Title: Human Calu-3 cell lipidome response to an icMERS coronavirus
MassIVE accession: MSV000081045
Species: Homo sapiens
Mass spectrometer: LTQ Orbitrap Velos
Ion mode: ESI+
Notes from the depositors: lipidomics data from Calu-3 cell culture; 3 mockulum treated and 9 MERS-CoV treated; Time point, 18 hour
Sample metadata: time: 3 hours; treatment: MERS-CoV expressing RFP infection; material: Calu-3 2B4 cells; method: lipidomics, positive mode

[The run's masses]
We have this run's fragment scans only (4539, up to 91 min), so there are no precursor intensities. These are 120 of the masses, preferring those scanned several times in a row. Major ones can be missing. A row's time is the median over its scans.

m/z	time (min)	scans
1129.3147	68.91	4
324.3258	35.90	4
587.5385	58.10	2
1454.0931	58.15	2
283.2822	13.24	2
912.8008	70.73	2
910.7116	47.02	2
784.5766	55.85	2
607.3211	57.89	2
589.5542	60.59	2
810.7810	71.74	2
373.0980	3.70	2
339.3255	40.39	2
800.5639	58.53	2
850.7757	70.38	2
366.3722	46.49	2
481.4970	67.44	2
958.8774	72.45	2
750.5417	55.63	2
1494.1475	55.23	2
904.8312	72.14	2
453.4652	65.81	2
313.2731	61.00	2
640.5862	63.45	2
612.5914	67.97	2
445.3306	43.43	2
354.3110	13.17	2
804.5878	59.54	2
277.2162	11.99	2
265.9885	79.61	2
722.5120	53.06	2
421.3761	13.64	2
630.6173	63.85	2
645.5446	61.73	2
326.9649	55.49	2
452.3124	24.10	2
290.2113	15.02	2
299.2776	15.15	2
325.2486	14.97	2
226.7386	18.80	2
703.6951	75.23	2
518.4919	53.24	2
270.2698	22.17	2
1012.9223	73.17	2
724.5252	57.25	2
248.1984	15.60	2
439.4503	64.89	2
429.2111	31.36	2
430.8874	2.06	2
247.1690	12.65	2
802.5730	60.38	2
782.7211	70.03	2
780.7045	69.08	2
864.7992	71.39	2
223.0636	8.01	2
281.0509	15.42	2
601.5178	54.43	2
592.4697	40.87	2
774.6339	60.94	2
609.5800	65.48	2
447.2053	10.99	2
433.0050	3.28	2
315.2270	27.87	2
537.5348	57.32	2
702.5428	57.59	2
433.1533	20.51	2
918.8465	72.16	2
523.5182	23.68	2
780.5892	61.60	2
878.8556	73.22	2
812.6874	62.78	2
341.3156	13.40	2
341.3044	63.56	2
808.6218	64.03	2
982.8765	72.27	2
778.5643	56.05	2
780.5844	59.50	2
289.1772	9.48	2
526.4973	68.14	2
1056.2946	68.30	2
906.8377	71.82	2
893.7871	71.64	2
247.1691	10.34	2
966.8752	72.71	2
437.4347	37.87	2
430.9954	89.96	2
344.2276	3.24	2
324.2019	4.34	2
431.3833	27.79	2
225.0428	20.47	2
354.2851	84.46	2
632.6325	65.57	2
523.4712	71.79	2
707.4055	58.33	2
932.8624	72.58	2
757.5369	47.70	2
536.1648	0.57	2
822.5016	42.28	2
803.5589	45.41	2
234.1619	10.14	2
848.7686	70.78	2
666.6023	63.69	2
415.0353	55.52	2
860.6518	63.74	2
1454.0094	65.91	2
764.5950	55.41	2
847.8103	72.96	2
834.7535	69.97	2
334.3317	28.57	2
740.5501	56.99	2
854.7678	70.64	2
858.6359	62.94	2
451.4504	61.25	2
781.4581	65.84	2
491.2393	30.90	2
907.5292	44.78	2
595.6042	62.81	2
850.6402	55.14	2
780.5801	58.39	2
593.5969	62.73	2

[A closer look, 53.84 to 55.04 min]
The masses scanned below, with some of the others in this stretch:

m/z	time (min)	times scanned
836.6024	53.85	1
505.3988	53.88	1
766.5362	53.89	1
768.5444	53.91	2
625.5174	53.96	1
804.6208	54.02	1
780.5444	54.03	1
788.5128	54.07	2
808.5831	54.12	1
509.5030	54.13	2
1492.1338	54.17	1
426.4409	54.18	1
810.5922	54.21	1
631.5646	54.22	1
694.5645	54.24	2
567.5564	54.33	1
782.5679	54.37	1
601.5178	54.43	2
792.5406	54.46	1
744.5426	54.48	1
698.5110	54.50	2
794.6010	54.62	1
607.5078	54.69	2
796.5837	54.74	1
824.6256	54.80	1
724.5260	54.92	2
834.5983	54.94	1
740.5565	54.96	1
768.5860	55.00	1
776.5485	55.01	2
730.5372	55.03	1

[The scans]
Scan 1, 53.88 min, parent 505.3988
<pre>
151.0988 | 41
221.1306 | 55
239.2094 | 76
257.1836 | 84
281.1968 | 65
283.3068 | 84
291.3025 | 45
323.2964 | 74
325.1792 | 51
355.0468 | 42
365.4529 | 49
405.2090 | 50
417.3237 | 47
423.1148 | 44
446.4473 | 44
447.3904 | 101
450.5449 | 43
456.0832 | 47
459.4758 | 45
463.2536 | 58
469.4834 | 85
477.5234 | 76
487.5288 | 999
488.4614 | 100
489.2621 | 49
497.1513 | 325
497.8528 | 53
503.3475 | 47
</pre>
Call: Tentative composition C30H53N2O4+. This scan alone may not settle the call.

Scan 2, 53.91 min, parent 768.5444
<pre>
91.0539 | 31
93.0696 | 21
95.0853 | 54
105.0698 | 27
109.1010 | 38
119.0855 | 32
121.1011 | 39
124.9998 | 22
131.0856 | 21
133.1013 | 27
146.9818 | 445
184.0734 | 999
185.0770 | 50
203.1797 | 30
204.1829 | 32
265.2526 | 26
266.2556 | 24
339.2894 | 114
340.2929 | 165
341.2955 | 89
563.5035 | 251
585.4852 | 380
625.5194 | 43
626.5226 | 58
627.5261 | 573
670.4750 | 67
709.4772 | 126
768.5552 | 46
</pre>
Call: Tentative composition C43H77NO8P+. The selected precursor is its M+2 isotope peak. Estimated probability 0.86.

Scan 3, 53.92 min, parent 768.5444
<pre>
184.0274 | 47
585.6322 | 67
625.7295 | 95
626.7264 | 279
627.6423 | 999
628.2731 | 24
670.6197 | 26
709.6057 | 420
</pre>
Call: The ion is C43H77NO8P+. The selected precursor is its M+2 isotope peak.

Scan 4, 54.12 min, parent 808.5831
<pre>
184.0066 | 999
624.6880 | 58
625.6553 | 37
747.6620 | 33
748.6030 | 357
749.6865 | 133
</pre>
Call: Tentatively the lipid PC 38:5 (C46H82NO8P, [M+H]+). Estimated probability 0.53.

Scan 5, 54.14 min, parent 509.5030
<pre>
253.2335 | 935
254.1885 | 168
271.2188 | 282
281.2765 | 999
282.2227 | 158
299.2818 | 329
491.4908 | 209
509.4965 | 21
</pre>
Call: The ion is C32H65N2O2+. This scan alone may not settle the call. Some main peaks are unassigned, so the spectrum may be mixed.

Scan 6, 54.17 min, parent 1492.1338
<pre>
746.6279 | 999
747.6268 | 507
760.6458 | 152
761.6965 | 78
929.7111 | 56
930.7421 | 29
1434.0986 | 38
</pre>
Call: Tentative composition C82H161N2O16P2+. This ion alone may not settle the call. Some main peaks are unassigned, so the spectrum may be mixed.

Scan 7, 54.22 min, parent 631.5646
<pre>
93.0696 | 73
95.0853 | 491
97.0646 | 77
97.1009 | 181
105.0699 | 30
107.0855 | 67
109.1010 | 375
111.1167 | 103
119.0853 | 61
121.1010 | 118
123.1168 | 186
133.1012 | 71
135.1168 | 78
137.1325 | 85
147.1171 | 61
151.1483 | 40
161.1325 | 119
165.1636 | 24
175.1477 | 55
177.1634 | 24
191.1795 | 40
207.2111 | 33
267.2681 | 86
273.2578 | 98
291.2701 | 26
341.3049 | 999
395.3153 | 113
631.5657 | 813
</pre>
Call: Likely formula C41H76O5 ([M+H-H2O]+, ion C41H75O4+). Estimated probability 0.91.
Annotated peaks: 93.0696: C7H9+ | 95.0853: C7H11+ | 97.0646: C6H9O+ | 97.1009: C7H13+ | 107.0855: C8H11+ | 109.1010: C8H13+ | 111.1167: C8H15+ | 119.0853: C9H11+ | 121.1010: C9H13+ | 123.1168: C9H15+ | 133.1012: C10H13+ | 135.1168: C10H15+ | 137.1325: C10H17+ | 147.1171: C11H15+ | 151.1483: C11H19+ | 161.1325: C12H17+ | 175.1477: C13H19+ | 191.1795: C14H23+ | 267.2681: C18H35O+ | 273.2578: C20H33+ | 341.3049: C21H41O3+ | 395.3153: C24H43O4+ | 631.5657: C41H75O4+ (precursor)

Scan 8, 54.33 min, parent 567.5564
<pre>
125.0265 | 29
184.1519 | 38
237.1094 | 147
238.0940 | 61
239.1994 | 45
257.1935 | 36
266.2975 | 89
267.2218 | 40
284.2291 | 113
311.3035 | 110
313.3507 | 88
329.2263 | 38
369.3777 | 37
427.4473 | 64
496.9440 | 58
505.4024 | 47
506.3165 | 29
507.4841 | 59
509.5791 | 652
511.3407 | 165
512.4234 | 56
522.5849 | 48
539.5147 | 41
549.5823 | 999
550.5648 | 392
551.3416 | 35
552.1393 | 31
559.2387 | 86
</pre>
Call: Reads as inorganic or metal-containing ion. This scan alone may not settle the call. Estimated probability 0.78.

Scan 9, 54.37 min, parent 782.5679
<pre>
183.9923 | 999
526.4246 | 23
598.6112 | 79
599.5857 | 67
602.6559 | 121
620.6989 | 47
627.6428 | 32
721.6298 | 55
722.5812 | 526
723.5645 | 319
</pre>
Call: Tentative composition C44H81NO8P+. Estimated probability 0.86. Likely class: Glycerophospholipids. This scan alone may not settle the call.
Annotated peaks: 183.9923: C7H5O4P+•

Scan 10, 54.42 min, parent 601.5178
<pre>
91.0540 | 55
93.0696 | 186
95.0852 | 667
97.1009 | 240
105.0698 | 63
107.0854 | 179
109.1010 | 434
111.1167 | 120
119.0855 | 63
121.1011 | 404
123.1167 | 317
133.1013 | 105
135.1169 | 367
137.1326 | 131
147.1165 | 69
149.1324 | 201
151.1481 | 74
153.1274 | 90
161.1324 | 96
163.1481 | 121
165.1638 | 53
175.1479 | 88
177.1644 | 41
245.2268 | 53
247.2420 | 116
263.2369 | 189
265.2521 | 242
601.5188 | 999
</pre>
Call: Likely formula C39H70O5 ([M+H-H2O]+, ion C39H69O4+). Estimated probability 0.84.
Annotated peaks: 91.0540: C7H7+ | 93.0696: C7H9+ | 95.0852: C7H11+ | 97.1009: C7H13+ | 105.0698: C8H9+ | 107.0854: C8H11+ | 109.1010: C8H13+ | 111.1167: C8H15+ | 119.0855: C9H11+ | 121.1011: C9H13+ | 123.1167: C9H15+ | 133.1013: C10H13+ | 135.1169: C10H15+ | 137.1326: C10H17+ | 147.1165: C11H15+ | 149.1324: C11H17+ | 151.1481: C11H19+ | 153.1274: C10H17O+ | 161.1324: C12H17+ | 163.1481: C12H19+ | 165.1638: C12H21+ | 175.1479: C13H19+ | 177.1644: C13H21+ | 245.2268: C18H29+ | 247.2420: C18H31+ | 263.2369: C18H31O+ | 265.2521: C18H33O+ | 601.5188: C39H69O4+ (precursor)

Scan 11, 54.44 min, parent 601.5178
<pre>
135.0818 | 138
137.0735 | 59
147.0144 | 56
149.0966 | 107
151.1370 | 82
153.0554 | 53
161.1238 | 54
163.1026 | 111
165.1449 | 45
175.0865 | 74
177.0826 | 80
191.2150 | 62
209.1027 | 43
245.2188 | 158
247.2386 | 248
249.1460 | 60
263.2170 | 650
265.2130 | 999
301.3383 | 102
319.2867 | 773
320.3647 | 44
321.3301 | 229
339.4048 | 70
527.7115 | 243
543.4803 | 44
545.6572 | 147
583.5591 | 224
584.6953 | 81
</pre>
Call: Tentative composition C39H69O4+. This scan alone may not settle the call.

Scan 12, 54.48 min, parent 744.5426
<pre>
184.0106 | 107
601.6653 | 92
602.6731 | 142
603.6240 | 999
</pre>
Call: Tentative composition C41H77NO8P+. The selected precursor is its M+2 isotope peak.

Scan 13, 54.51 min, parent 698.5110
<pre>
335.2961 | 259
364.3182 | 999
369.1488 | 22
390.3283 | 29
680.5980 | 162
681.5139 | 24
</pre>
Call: Tentative composition C39H73NO7P+. This scan alone may not settle the call.

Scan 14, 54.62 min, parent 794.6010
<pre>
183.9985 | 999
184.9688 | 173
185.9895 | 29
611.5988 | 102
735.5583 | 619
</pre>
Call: Tentative composition C46H85NO7P+. This scan alone may not settle the call.

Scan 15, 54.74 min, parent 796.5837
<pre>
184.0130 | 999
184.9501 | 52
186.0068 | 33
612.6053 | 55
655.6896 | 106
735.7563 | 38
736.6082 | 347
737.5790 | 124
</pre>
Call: Tentative composition C45H83NO8P+. This scan alone may not settle the call. Estimated probability 0.77.

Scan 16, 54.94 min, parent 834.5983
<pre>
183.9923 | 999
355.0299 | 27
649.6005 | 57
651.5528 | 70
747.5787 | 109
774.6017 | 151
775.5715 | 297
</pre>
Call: Tentative composition C48H85NO8P+. This scan alone may not settle the call. Estimated probability 0.69.
Annotated peaks: 183.9923: C7H5O4P+•

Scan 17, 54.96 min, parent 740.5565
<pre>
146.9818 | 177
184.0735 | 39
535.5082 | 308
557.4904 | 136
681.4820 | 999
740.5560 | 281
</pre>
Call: Tentatively the lipid PC O-32:1 (C40H80NO7P, [M+Na]+). Estimated probability 0.55.
Annotated peaks: 146.9818: C2H5NaO4P+ | 681.4820: C37H71NaO7P+ (C3H9N lost) | 740.5560: C40H80NNaO7P+ (precursor)

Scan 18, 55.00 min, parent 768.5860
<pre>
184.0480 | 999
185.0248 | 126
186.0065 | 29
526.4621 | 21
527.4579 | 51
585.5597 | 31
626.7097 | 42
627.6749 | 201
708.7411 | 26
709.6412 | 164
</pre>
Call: Tentative composition C44H83NO7P+. This scan alone may not settle the call.

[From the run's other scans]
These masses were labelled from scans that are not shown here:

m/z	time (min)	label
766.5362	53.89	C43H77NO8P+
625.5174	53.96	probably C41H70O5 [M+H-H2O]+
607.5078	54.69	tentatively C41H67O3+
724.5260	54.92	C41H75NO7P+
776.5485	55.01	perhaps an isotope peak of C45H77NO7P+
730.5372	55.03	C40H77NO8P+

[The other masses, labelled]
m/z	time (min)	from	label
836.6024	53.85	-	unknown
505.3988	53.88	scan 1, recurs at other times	tentatively C30H53N2O4+ (perhaps background, or a peak's tail)
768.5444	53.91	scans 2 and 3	perhaps an isotope peak of C43H77NO8P+
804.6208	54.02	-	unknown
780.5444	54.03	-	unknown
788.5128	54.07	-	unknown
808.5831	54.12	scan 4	tentatively PC 38:5, C46H82NO8P [M+H]+
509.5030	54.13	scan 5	probably C32H65N2O2+ (the spectrum may be mixed)
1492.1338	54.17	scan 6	tentatively C82H161N2O16P2+ (the spectrum may be mixed)
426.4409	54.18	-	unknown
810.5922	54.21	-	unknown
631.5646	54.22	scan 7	probably C41H76O5 [M+H-H2O]+
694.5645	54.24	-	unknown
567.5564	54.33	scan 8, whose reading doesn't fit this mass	unknown
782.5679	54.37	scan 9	tentatively C44H81NO8P+
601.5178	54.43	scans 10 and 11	probably C39H70O5 [M+H-H2O]+
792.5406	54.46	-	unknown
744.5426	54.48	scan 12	perhaps an isotope peak of C41H77NO8P+
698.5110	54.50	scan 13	tentatively C39H73NO7P+
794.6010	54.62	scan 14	tentatively C46H85NO7P+
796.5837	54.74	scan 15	tentatively C45H83NO8P+
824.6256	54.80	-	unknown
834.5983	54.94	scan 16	tentatively C48H85NO8P+
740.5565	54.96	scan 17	tentatively PC O-32:1, C40H80NO7P [M+Na]+
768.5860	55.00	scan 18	tentatively C44H83NO7P+